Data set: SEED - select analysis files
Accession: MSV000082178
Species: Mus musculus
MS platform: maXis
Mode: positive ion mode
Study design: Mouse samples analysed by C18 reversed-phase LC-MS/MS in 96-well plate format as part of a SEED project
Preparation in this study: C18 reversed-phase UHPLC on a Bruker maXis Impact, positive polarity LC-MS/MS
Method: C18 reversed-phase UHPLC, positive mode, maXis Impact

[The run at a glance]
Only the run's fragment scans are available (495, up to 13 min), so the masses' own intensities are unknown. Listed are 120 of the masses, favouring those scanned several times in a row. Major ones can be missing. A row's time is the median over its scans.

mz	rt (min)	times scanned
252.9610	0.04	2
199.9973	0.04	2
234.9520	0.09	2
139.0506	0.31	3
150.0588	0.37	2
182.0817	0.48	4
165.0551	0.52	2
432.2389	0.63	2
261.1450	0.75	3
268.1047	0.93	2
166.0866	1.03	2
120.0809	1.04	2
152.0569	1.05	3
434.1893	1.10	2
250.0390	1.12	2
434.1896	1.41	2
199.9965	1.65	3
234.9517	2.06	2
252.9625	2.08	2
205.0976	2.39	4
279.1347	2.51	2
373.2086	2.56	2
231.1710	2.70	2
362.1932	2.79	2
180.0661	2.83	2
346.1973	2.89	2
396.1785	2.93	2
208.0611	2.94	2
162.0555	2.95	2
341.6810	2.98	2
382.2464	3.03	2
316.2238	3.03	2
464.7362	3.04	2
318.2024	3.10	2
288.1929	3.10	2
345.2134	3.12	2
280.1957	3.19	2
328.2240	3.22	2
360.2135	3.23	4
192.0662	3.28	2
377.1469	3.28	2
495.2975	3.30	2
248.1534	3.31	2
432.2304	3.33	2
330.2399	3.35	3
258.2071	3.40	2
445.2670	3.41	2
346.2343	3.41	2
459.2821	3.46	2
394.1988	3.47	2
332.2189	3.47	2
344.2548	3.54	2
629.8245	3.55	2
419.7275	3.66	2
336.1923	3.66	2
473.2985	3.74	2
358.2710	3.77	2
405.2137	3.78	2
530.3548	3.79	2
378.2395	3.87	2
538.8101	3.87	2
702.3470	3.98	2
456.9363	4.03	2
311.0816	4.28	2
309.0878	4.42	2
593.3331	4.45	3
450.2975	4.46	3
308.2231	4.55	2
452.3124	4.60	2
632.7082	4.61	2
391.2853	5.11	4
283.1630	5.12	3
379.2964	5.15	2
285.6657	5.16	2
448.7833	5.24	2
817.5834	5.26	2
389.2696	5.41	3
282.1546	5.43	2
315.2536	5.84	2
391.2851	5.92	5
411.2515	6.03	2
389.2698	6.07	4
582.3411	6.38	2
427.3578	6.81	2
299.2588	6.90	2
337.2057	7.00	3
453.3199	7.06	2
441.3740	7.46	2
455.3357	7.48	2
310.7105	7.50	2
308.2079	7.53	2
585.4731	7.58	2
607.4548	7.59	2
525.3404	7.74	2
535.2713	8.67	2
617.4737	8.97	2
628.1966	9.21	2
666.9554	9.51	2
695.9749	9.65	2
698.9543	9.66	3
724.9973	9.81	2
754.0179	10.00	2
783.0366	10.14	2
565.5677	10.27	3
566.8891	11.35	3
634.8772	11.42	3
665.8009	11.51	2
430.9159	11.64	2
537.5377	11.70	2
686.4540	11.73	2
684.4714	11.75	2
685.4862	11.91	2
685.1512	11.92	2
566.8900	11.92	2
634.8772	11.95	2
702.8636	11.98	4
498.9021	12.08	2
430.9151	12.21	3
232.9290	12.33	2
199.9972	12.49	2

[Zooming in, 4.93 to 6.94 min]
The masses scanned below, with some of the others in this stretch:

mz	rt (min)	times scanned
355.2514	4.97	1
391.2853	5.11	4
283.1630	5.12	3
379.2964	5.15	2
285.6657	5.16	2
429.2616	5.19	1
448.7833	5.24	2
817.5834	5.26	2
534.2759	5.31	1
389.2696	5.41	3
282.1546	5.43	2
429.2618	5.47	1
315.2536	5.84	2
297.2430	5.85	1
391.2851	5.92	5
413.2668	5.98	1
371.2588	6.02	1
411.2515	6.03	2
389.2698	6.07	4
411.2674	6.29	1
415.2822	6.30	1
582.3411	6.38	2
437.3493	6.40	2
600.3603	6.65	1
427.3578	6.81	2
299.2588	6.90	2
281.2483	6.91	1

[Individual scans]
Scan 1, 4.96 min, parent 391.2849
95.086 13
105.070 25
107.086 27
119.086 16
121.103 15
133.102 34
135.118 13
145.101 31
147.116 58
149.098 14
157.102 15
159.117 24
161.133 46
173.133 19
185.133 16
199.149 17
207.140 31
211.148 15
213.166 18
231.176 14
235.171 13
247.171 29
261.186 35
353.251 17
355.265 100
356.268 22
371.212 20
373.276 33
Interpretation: Ion C24H39O4+, likely [M+H-H2O]+ of C24H40O5; structure open.
Annotated peaks:
  373.276 C24H37O3+ (H2O lost)
  355.265 C24H35O2+ (2 H2O lost)
  261.186 C17H25O2+ (C7H14O2 lost)
  247.171 C16H23O2+ (C8H16O2 lost)
  211.148 C16H19+
  199.149 C15H19+ (C9H20O4 lost)
  185.133 C14H17+
  173.133 C13H17+
  161.133 C12H17+
  159.117 C12H15+
  157.102 C12H13+
  147.116 C11H15+
  145.101 C11H13+
  135.118 C10H15+
  133.102 C10H13+
  119.086 C9H11+
  107.086 C8H11+
  105.070 C8H9+
  95.086 C7H11+
Structure candidates, most likely first:
  3alpha,12beta-Dihydroxy-5beta-chol-9(11)-en-24-oic Acid, CC(CCC(=O)O)C1CCC2C3CCC4CC(O)CCC4(C)C3=CC(O)C12C as [M+H]+, p=0.14
  3beta-Hydroxy-11-oxo-5beta-cholan-24-oic Acid, CC(CCC(=O)O)C1CCC2C3CCC4CC(O)CCC4(C)C3C(=O)CC12C as [M+H]+, p=0.04
  CC(CCC(=O)O)C1CCC2C3C(O)CC4CC(O)CCC4(C)C3C(O)CC12C as [M+H-H2O]+, p=0.04
  cholic acid, CC(CCC(=O)O)C1CCC2C3C(O)CC4CC(O)CCC4(C)C3CC(O)C12C as [M+H-H2O]+, p=0.03
  other, p=0.75

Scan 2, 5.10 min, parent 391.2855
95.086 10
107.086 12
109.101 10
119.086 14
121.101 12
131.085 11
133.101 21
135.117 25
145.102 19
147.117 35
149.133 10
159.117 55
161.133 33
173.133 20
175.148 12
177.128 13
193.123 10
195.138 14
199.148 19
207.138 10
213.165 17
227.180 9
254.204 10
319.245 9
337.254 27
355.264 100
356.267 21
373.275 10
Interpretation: Ion C24H39O4+, likely [M+H]+ of C24H38O4; structure open. Class: Steroids and steroid derivatives.
Annotated peaks:
  373.275 C24H37O3+ (H2O lost)
  355.264 C24H35O2+ (2 H2O lost)
  337.254 C24H33O+ (3 H2O lost)
  254.204 C19H26+•
  227.180 C17H23+ (C7H16O4 lost)
  213.165 C16H21+ (C8H18O4 lost)
  207.138 C13H19O2+ (C11H20O2 lost)
  199.148 C15H19+ (C9H20O4 lost)
  195.138 C12H19O2+ (C12H20O2 lost)
  193.123 C12H17O2+ (C12H22O2 lost)
  177.128 C12H17O+
  175.148 C13H19+
  173.133 C13H17+
  161.133 C12H17+
  159.117 C12H15+
  149.133 C11H17+
  147.117 C11H15+
  145.102 C11H13+
  135.117 C10H15+
  133.101 C10H13+
  131.085 C10H11+
  121.101 C9H13+
  119.086 C9H11+
  109.101 C8H13+
  107.086 C8H11+
  95.086 C7H11+
Structure candidates, most likely first:
  CC(CCC(=O)O)C1CCC2C3CC(=O)C4CC(O)CCC4(C)C3CCC12C as [M+H]+, p=0.16
  3beta,7beta-Dihydroxychol-5-en-24-oic Acid, CC(CCC(=O)O)C1CCC2C3C(O)C=C4CC(O)CCC4(C)C3CCC12C as [M+H]+, p=0.06
  Muricholic acid, CC(CCC(=O)O)C1CCC2C3C(O)C(O)C4CC(O)CCC4(C)C3CCC12C as [M+H-H2O]+, p=0.04
  12alpha-hydroxy-3-oxo-5beta-cholan-24-oate, CC(CCC(=O)O)C1CCC2C3CCC4CC(=O)CCC4(C)C3CC(O)C12C as [M+H]+, p=0.04
  other, p=0.70

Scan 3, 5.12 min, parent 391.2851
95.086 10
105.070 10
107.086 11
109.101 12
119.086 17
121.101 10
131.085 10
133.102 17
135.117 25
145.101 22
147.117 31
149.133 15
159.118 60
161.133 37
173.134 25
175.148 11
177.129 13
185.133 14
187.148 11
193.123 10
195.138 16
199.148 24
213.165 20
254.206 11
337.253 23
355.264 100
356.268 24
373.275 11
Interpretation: Ion C24H39O4+, likely [M+H]+ of C24H38O4; structure open. Class: Steroids and steroid derivatives.
Annotated peaks:
  373.275 C24H37O3+ (H2O lost)
  355.264 C24H35O2+ (2 H2O lost)
  337.253 C24H33O+ (3 H2O lost)
  213.165 C16H21+ (C8H18O4 lost)
  199.148 C15H19+ (C9H20O4 lost)
  195.138 C12H19O2+ (C12H20O2 lost)
  193.123 C12H17O2+ (C12H22O2 lost)
  187.148 C14H19+
  185.133 C14H17+
  175.148 C13H19+
  173.134 C13H17+
  161.133 C12H17+
  159.118 C12H15+
  149.133 C11H17+
  147.117 C11H15+
  145.101 C11H13+
  135.117 C10H15+
  133.102 C10H13+
  131.085 C10H11+
  121.101 C9H13+
  119.086 C9H11+
  109.101 C8H13+
  107.086 C8H11+
  105.070 C8H9+
  95.086 C7H11+
Structure candidates, most likely first:
  CC(CCC(=O)O)C1CCC2C3CC(=O)C4CC(O)CCC4(C)C3CCC12C as [M+H]+, p=0.16
  3beta,7beta-Dihydroxychol-5-en-24-oic Acid, CC(CCC(=O)O)C1CCC2C3C(O)C=C4CC(O)CCC4(C)C3CCC12C as [M+H]+, p=0.06
  Muricholic acid, CC(CCC(=O)O)C1CCC2C3C(O)C(O)C4CC(O)CCC4(C)C3CCC12C as [M+H-H2O]+, p=0.04
  12alpha-hydroxy-3-oxo-5beta-cholan-24-oate, CC(CCC(=O)O)C1CCC2C3CCC4CC(=O)CCC4(C)C3CC(O)C12C as [M+H]+, p=0.04
  other, p=0.70

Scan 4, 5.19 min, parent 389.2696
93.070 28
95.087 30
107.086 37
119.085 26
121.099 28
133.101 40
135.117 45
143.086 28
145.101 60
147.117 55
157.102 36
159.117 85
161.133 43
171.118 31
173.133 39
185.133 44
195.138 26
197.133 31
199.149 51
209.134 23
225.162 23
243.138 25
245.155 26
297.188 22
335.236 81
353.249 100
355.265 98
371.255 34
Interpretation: Ion formula C24H37O4+; adduct and structure open. Class: Steroids and steroid derivatives.
Annotated peaks:
  353.249 C24H33O2+ (2 H2O lost)
  335.236 C24H31O+ (3 H2O lost)
  245.155 C16H21O2+ (C8H16O2 lost)
  243.138 C16H19O2+ (C8H18O2 lost)
  209.134 C16H17+
  199.149 C15H19+ (C9H18O4 lost)
  197.133 C15H17+ (C9H20O4 lost)
  195.138 C12H19O2+ (C12H18O2 lost)
  185.133 C14H17+
  173.133 C13H17+
  171.118 C13H15+
  161.133 C12H17+
  159.117 C12H15+
  157.102 C12H13+
  147.117 C11H15+
  145.101 C11H13+
  143.086 C11H11+
  135.117 C10H15+
  133.101 C10H13+
  119.085 C9H11+
  107.086 C8H11+
  93.070 C7H9+

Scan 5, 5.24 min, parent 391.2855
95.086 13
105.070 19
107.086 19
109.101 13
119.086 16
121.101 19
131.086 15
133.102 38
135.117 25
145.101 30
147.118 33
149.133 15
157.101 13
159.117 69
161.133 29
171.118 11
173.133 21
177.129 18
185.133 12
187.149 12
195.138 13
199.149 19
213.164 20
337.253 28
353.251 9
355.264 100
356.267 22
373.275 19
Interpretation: Ion formula C24H39O4+; adduct and structure open.
Annotated peaks:
  373.275 C24H37O3+ (H2O lost)
  355.264 C24H35O2+ (2 H2O lost)
  337.253 C24H33O+ (3 H2O lost)
  213.164 C16H21+ (C8H18O4 lost)
  199.149 C15H19+ (C9H20O4 lost)
  195.138 C12H19O2+ (C12H20O2 lost)
  187.149 C14H19+
  185.133 C14H17+
  173.133 C13H17+
  171.118 C13H15+
  161.133 C12H17+
  159.117 C12H15+
  157.101 C12H13+
  149.133 C11H17+
  147.118 C11H15+
  145.101 C11H13+
  135.117 C10H15+
  133.102 C10H13+
  131.086 C10H11+
  121.101 C9H13+
  119.086 C9H11+
  109.101 C8H13+
  107.086 C8H11+
  105.070 C8H9+
  95.086 C7H11+

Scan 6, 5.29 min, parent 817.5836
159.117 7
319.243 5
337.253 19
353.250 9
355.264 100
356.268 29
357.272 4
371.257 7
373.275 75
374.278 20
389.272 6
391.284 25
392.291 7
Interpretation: Ion formula C48H81O10+; adduct and structure open. Class: Steroids and steroid derivatives.
Annotated peaks:
  391.284 C24H39O4+
  373.275 C24H37O3+
  371.257 C24H35O3+
  355.264 C24H35O2+
  353.250 C24H33O2+
  337.253 C24H33O+
  319.243 C24H31+
  159.117 C12H15+

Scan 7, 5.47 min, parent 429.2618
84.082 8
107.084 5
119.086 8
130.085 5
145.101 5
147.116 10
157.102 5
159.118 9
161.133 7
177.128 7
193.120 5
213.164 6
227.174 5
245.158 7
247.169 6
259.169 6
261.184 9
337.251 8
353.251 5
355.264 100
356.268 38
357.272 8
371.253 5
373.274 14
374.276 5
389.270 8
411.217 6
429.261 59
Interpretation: [M+Na]+ of C24H38O5; a weak lead is 3-Dehydrocholic acid, CC(CCC(=O)O)C1CCC2C3C(O)CC4CC(=O)CCC4(C)C3CC(O)C12C or something close to it.
Annotated peaks:
  429.261 C24H38NaO5+ precursor
  389.270 C24H37O4+ (HNaO lost)
  355.264 C24H35O2+
  337.251 C22H34NaO+ (C2H4O4 lost)
  261.184 C15H26NaO2+ (C9H12O3 lost)
  259.169 C17H23O2+ (C7H15NaO3 lost)
  247.169 C16H23O2+ (C8H15NaO3 lost)
  213.164 C16H21+
  193.120 C10H18NaO2+
  177.128 C12H17O+
  161.133 C12H17+
  157.102 C12H13+
  145.101 C11H13+
  119.086 C9H11+
Structure candidates for C24H38O5 [M+Na]+, most likely first:
  3-Dehydrocholic acid, CC(CCC(=O)O)C1CCC2C3C(O)CC4CC(=O)CCC4(C)C3CC(O)C12C, p=0.38
  CC(CCC(=O)O)C1CCC2C3CCC4CC(O)CC(=O)C4(C)C3CC(O)C12C, p=0.04
  CC(CCC(=O)O)C1CC(O)C2=C3CCC4CC(O)CCC4(C)C3CC(O)C21C, p=0.03
  other, p=0.55

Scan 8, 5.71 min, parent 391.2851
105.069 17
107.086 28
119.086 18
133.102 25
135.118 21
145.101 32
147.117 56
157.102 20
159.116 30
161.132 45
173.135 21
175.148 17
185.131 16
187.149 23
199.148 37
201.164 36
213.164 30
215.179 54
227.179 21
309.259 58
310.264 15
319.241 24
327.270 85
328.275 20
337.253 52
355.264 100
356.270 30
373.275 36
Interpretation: [M+H]+ of 12-Ketolithocholic acid (C24H38O4); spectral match. CC(CCC(=O)O)C1CCC2C3CCC4CC(O)CCC4(C)C3CC(=O)C12C.
Annotated peaks:
  373.275 C24H37O3+ (H2O lost)
  355.264 C24H35O2+ (2 H2O lost)
  337.253 C24H33O+ (3 H2O lost)
  327.270 C23H35O+ (CH2O2 + H2O lost)
  309.259 C23H33+
  227.179 C17H23+ (C7H16O4 lost)
  215.179 C16H23+ (C8H16O4 lost)
  213.164 C16H21+ (C8H18O4 lost)
  201.164 C15H21+ (C9H18O4 lost)
  199.148 C15H19+ (C9H20O4 lost)
  187.149 C14H19+
  175.148 C13H19+
  161.132 C12H17+
  159.116 C12H15+
  157.102 C12H13+
  147.117 C11H15+
  145.101 C11H13+
  135.118 C10H15+
  133.102 C10H13+
  119.086 C9H11+
  107.086 C8H11+

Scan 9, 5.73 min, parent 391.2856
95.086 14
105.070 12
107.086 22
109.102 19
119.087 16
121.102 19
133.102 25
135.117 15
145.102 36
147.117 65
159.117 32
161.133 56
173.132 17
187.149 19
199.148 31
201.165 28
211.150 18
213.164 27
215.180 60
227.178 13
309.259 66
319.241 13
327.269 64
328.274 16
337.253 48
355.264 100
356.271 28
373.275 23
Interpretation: C24H38O4, seen as [M+H]+. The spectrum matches 12-Ketolithocholic acid, CC(CCC(=O)O)C1CCC2C3CCC4CC(O)CCC4(C)C3CC(=O)C12C (MSI level 2).
Annotated peaks:
  373.275 C24H37O3+ (H2O lost)
  356.271 C24H36O2+•
  355.264 C24H35O2+ (2 H2O lost)
  337.253 C24H33O+ (3 H2O lost)
  327.269 C23H35O+ (CH2O2 + H2O lost)
  309.259 C23H33+
  215.180 C16H23+ (C8H16O4 lost)
  213.164 C16H21+ (C8H18O4 lost)
  201.165 C15H21+ (C9H18O4 lost)
  199.148 C15H19+ (C9H20O4 lost)
  187.149 C14H19+
  161.133 C12H17+
  159.117 C12H15+
  147.117 C11H15+
  145.102 C11H13+
  135.117 C10H15+
  133.102 C10H13+
  121.102 C9H13+
  109.102 C8H13+
  107.086 C8H11+
  105.070 C8H9+
  95.086 C7H11+

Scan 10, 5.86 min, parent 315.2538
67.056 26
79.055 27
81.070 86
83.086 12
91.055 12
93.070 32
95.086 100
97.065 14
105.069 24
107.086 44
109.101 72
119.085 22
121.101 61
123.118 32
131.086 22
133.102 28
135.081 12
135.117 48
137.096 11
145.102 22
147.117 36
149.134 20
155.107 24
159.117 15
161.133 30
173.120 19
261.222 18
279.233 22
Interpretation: Ion C18H35O4+, likely [M+H]+ of C18H34O4; structure open.
Annotated peaks:
  279.233 C18H31O2+ (2 H2O lost)
  261.222 C18H29O+ (3 H2O lost)
  161.133 C12H17+
  159.117 C12H15+
  155.107 C9H15O2+ (C9H20O2 lost)
  149.134 C11H17+
  147.117 C11H15+
  145.102 C11H13+
  137.096 C9H13O+
  135.117 C10H15+
  135.081 C9H11O+
  133.102 C10H13+
  131.086 C10H11+
  123.118 C9H15+ (C9H20O4 lost)
  121.101 C9H13+
  109.101 C8H13+
  107.086 C8H11+
  97.065 C6H9O+
  95.086 C7H11+
  93.070 C7H9+
  91.055 C7H7+
  83.086 C6H11+
  81.070 C6H9+
  79.055 C6H7+
Structure candidates for C18H34O4 [M+H]+, most likely first:
  18-hydroxy-(9,10)-epoxy-octadecanoate, O=C(O)CCCCCCCC1OC1CCCCCCCCO, p=0.11
  other, p=0.89

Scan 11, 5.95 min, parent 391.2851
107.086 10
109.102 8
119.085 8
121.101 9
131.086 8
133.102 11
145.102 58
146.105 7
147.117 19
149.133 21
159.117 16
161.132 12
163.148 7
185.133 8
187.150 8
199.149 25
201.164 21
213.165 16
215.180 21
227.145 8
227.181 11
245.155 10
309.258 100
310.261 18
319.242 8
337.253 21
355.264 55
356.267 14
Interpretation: 12-Ketolithocholic acid, C24H38O4, [M+H]+, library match (level 2). SMILES CC(CCC(=O)O)C1CCC2C3CCC4CC(O)CCC4(C)C3CC(=O)C12C.
Annotated peaks:
  355.264 C24H35O2+ (2 H2O lost)
  337.253 C24H33O+ (3 H2O lost)
  319.242 C24H31+
  309.258 C23H33+
  245.155 C16H21O2+ (C8H18O2 lost)
  227.181 C17H23+ (C7H16O4 lost)
  215.180 C16H23+ (C8H16O4 lost)
  213.165 C16H21+ (C8H18O4 lost)
  201.164 C15H21+ (C9H18O4 lost)
  199.149 C15H19+ (C9H20O4 lost)
  187.150 C14H19+
  185.133 C14H17+
  163.148 C12H19+
  161.132 C12H17+
  159.117 C12H15+
  149.133 C11H17+
  147.117 C11H15+
  145.102 C11H13+
  133.102 C10H13+
  131.086 C10H11+
  121.101 C9H13+
  109.102 C8H13+
  107.086 C8H11+

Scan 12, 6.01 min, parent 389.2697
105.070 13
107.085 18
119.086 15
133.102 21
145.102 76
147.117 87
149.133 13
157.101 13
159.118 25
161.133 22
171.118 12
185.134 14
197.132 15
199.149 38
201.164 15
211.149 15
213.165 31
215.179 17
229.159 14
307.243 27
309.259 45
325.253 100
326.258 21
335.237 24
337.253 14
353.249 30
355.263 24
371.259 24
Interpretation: Ion formula C24H37O4+; adduct and structure open.
Annotated peaks:
  371.259 C24H35O3+ (H2O lost)
  353.249 C24H33O2+ (2 H2O lost)
  335.237 C24H31O+ (3 H2O lost)
  325.253 C23H33O+ (CH2O2 + H2O lost)
  309.259 C23H33+ (CH4O4 lost)
  307.243 C23H31+
  229.159 C16H21O+ (C8H16O3 lost)
  215.179 C16H23+ (C8H14O4 lost)
  213.165 C16H21+ (C8H16O4 lost)
  211.149 C16H19+ (C8H18O4 lost)
  201.164 C15H21+ (C9H16O4 lost)
  199.149 C15H19+ (C9H18O4 lost)
  171.118 C13H15+
  161.133 C12H17+
  159.118 C12H15+
  157.101 C12H13+
  149.133 C11H17+
  147.117 C11H15+
  145.102 C11H13+
  133.102 C10H13+
  119.086 C9H11+
  107.085 C8H11+
  105.070 C8H9+

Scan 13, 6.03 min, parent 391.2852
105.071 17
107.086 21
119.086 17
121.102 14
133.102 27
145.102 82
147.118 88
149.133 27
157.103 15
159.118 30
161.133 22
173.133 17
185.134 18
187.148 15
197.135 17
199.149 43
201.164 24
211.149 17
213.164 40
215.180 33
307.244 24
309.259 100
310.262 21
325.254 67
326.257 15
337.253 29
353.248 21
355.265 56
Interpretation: [M+H]+ of C24H38O4. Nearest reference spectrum 12-Ketolithocholic acid, CC(CCC(=O)O)C1CCC2C3CCC4CC(O)CCC4(C)C3CC(=O)C12C; the fit is partial, so an isomer is as likely.
Annotated peaks:
  355.265 C24H35O2+ (2 H2O lost)
  337.253 C24H33O+ (3 H2O lost)
  309.259 C23H33+
  215.180 C16H23+ (C8H16O4 lost)
  213.164 C16H21+ (C8H18O4 lost)
  201.164 C15H21+ (C9H18O4 lost)
  199.149 C15H19+ (C9H20O4 lost)
  187.148 C14H19+
  185.134 C14H17+
  173.133 C13H17+
  161.133 C12H17+
  159.118 C12H15+
  149.133 C11H17+
  147.118 C11H15+
  145.102 C11H13+
  133.102 C10H13+
  121.102 C9H13+
  119.086 C9H11+
  107.086 C8H11+
  105.071 C8H9+

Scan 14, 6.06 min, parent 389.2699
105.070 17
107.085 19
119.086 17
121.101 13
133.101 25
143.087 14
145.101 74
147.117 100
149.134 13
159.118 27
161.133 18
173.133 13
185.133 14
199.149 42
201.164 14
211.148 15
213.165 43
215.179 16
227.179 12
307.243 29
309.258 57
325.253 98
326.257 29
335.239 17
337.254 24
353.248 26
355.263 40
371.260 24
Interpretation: Ion formula C24H37O4+; adduct and structure open.
Annotated peaks:
  371.260 C24H35O3+ (H2O lost)
  353.248 C24H33O2+ (2 H2O lost)
  325.253 C23H33O+ (CH2O2 + H2O lost)
  309.258 C23H33+ (CH4O4 lost)
  307.243 C23H31+
  215.179 C16H23+ (C8H14O4 lost)
  213.165 C16H21+ (C8H16O4 lost)
  211.148 C16H19+ (C8H18O4 lost)
  201.164 C15H21+ (C9H16O4 lost)
  199.149 C15H19+ (C9H18O4 lost)
  185.133 C14H17+
  173.133 C13H17+
  161.133 C12H17+
  159.118 C12H15+
  149.134 C11H17+
  147.117 C11H15+
  145.101 C11H13+
  133.101 C10H13+
  121.101 C9H13+
  119.086 C9H11+
  107.085 C8H11+
  105.070 C8H9+

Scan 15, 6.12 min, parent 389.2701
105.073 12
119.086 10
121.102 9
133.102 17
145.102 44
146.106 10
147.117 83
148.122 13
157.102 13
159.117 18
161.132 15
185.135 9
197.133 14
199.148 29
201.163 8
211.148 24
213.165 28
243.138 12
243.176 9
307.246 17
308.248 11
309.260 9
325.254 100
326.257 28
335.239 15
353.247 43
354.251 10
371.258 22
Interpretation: Ion formula C24H37O4+; adduct and structure open.
Annotated peaks:
  371.258 C24H35O3+ (H2O lost)
  353.247 C24H33O2+ (2 H2O lost)
  335.239 C24H31O+ (3 H2O lost)
  325.254 C23H33O+ (CH2O2 + H2O lost)
  309.260 C23H33+ (CH4O4 lost)
  243.176 C17H23O+ (C7H14O3 lost)
  243.138 C16H19O2+ (C8H18O2 lost)
  213.165 C16H21+ (C8H16O4 lost)
  211.148 C16H19+ (C8H18O4 lost)
  199.148 C15H19+ (C9H18O4 lost)
  197.133 C15H17+ (C9H20O4 lost)
  161.132 C12H17+
  159.117 C12H15+
  157.102 C12H13+
  147.117 C11H15+
  145.102 C11H13+
  133.102 C10H13+
  121.102 C9H13+
  119.086 C9H11+

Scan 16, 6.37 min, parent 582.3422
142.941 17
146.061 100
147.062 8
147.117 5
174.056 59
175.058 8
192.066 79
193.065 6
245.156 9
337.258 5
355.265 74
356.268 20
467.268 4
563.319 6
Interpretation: Ion C34H48NO7+, likely [M+H]+ of C34H47NO7; structure open. A better scan would help confirm this.
Annotated peaks:
  355.265 C24H35O2+
  193.065 C14H9O+
  192.066 C10H10NO3+
  174.056 C10H8NO2+
  147.117 C11H15+
  146.061 C9H8NO+
Structure candidates for C34H47NO7 [M+H]+, most likely first:
  CC(CCC(=O)O)C1CCC2C3C(O)CC4CC(OC(=O)CC5C(=O)Nc6ccccc65)CCC4(C)C3CC(O)C12C (in silico), p=0.18
  other, p=0.82

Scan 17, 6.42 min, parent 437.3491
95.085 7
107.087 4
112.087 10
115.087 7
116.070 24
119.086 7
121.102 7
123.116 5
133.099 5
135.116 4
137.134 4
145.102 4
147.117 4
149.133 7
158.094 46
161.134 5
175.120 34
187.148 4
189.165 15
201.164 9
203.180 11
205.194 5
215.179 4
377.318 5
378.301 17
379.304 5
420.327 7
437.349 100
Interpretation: Probably FA 18:2 amide of arginine, C24H44N4O3, as [M+H]+.
Annotated peaks:
  437.349 C24H45N4O3+ precursor
  378.301 C23H40NO3+ (CH5N3 lost)
  377.318 C23H41N2O2+ (CH4N2O lost)
  215.179 C16H23+
  203.180 C15H23+
  201.164 C15H21+
  189.165 C14H21+
  187.148 C14H19+
  149.133 C11H17+
  147.117 C11H15+
  145.102 C11H13+
  135.116 C10H15+
  123.116 C9H15+
  121.102 C9H13+
  119.086 C9H11+
  116.070 C5H10NO2+
  115.087 C5H11N2O+
  112.087 C5H10N3+
  107.087 C8H11+
  95.085 C7H11+

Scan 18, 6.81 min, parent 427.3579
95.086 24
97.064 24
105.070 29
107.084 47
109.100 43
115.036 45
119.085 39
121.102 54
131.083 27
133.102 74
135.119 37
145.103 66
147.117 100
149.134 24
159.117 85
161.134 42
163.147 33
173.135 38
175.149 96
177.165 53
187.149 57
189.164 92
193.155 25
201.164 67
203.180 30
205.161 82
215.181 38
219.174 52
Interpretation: Ion formula C29H47O2+; adduct and structure open.
Annotated peaks:
  219.174 C15H23O+
  203.180 C15H23+
  201.164 C15H21+
  189.164 C14H21+
  187.149 C14H19+
  175.149 C13H19+
  159.117 C12H15+
  147.117 C11H15+
  133.102 C10H13+
  121.102 C9H13+
  119.085 C9H11+
  105.070 C8H9+
  95.086 C7H11+

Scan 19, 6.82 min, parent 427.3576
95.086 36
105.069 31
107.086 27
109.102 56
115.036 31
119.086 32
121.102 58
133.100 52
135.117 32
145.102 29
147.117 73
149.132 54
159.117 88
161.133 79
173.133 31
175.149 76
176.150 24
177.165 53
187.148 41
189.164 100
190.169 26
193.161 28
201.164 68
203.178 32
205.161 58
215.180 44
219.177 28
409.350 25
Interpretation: Ion formula C29H47O2+; adduct and structure open.
Annotated peaks:
  215.180 C16H23+
  201.164 C15H21+
  189.164 C14H21+
  187.148 C14H19+
  177.165 C13H21+
  175.149 C13H19+
  173.133 C13H17+
  161.133 C12H17+
  159.117 C12H15+
  149.132 C11H17+
  147.117 C11H15+
  145.102 C11H13+
  135.117 C10H15+
  121.102 C9H13+
  119.086 C9H11+
  109.102 C8H13+
  107.086 C8H11+
  95.086 C7H11+

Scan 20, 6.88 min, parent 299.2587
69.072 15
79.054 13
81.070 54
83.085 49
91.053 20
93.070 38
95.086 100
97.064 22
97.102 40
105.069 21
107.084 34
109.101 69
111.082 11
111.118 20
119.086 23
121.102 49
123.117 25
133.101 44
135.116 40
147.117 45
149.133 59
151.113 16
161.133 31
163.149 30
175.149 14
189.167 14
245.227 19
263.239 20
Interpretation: Ion formula C18H35O3+; adduct and structure open.
Annotated peaks:
  245.227 C18H29+ (3 H2O lost)
  163.149 C12H19+
  161.133 C12H17+
  151.113 C10H15O+
  149.133 C11H17+
  147.117 C11H15+
  135.116 C10H15+
  133.101 C10H13+
  123.117 C9H15+ (C9H20O3 lost)
  121.102 C9H13+
  119.086 C9H11+
  111.118 C8H15+ (C10H20O3 lost)
  109.101 C8H13+ (C10H22O3 lost)
  105.069 C8H9+
  97.102 C7H13+
  97.064 C6H9O+
  95.086 C7H11+
  93.070 C7H9+
  83.085 C6H11+
  81.070 C6H9+
  79.054 C6H7+

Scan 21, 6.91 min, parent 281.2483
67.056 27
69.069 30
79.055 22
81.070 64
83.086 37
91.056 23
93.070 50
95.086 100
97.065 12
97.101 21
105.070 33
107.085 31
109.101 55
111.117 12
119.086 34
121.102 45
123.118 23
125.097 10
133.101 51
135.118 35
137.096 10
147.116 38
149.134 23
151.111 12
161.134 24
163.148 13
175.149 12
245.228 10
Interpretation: Ion formula C18H33O2+; adduct and structure open.
Annotated peaks:
  245.228 C18H29+ (2 H2O lost)
  163.148 C12H19+ (C6H14O2 lost)
  137.096 C9H13O+ (C9H20O lost)
  135.118 C10H15+ (C8H18O2 lost)
  133.101 C10H13+
  125.097 C8H13O+ (C10H20O lost)
  123.118 C9H15+ (C9H18O2 lost)
  121.102 C9H13+ (C9H20O2 lost)
  119.086 C9H11+
  111.117 C8H15+ (C10H18O2 lost)
  109.101 C8H13+ (C10H20O2 lost)
  107.085 C8H11+ (C10H22O2 lost)
  105.070 C8H9+
  97.101 C7H13+ (C11H20O2 lost)
  97.065 C6H9O+ (C12H24O lost)
  95.086 C7H11+ (C11H22O2 lost)
  93.070 C7H9+ (C11H24O2 lost)
  83.086 C6H11+ (C12H22O2 lost)
  81.070 C6H9+
  79.055 C6H7+
  69.069 C5H9+

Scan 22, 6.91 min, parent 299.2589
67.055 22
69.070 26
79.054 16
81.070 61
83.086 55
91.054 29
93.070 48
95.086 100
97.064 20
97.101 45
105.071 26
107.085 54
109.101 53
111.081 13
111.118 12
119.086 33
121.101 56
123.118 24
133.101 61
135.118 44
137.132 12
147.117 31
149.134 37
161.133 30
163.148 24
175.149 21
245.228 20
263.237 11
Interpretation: A weak lead: FA 18:1;O, C18H34O3, [M+H]+.
Annotated peaks:
  263.237 C18H31O+ (2 H2O lost)
  245.228 C18H29+ (3 H2O lost)
  163.148 C12H19+
  161.133 C12H17+
  147.117 C11H15+
  137.132 C10H17+ (C8H18O3 lost)
  135.118 C10H15+
  133.101 C10H13+
  123.118 C9H15+ (C9H20O3 lost)
  121.101 C9H13+
  119.086 C9H11+
  111.118 C8H15+ (C10H20O3 lost)
  111.081 C7H11O+ (C11H24O2 lost)
  109.101 C8H13+ (C10H22O3 lost)
  107.085 C8H11+
  97.101 C7H13+
  97.064 C6H9O+
  95.086 C7H11+
  93.070 C7H9+
  91.054 C7H7+
  83.086 C6H11+
  81.070 C6H9+
  79.054 C6H7+
  69.070 C5H9+
  67.055 C5H7+

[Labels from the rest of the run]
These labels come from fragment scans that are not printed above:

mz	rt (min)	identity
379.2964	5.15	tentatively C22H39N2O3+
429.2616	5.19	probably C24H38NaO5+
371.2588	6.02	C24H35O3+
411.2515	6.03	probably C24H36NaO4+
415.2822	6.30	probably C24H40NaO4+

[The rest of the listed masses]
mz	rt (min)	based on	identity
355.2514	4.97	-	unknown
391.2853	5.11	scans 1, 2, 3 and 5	probably C24H40O5 [M+H-H2O]+
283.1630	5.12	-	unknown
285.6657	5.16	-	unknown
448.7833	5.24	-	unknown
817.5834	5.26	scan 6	C48H81O10+
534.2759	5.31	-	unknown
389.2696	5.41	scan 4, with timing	probably [M+H-H2O]+ of the molecule that gives 429.2618 (tentatively 3-Dehydrocholic acid or an isomer)
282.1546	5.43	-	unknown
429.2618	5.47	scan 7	tentatively 3-Dehydrocholic acid or an isomer, C24H38O5 [M+Na]+
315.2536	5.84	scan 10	probably C18H34O4 [M+H]+
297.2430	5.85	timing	probably [M+H-H2O]+ of the molecule that gives 315.2536 (C18H34O4)
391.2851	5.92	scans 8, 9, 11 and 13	putatively 12-Ketolithocholic acid, C24H38O4 [M+H]+
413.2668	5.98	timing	probably [M+Na]+ of the molecule that gives 391.2851 (putatively 12-Ketolithocholic acid)
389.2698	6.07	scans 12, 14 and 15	C24H37O4+
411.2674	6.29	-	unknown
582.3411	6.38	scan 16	probably C34H47NO7 [M+H]+
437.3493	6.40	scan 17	likely FA 18:2 amide of arginine, C24H44N4O3 [M+H]+
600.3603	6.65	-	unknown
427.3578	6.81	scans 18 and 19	C29H47O2+
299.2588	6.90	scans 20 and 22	tentatively FA 18:1;O, C18H34O3 [M+H]+
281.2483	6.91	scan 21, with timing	probably [M+H-H2O]+ of the molecule that gives 299.2588 (tentatively FA 18:1;O)

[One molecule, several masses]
- At 5.47 min, 2 masses probably come from one molecule, tentatively 3-Dehydrocholic acid or an isomer (C24H38O5): 429.2618 [M+Na]+ and 389.2696 [M+H-H2O]+.
- At 5.84 min, 2 masses probably come from one molecule, C18H34O4: 315.2536 [M+H]+ and 297.2430 [M+H-H2O]+.
- At 5.92 min, 2 masses probably come from one molecule, putatively 12-Ketolithocholic acid (C24H38O4): 391.2851 [M+H]+ and 413.2668 [M+Na]+.
- At 6.90 min, 2 masses probably come from one molecule, tentatively FA 18:1;O (C18H34O3): 299.2588 [M+H]+ and 281.2483 [M+H-H2O]+.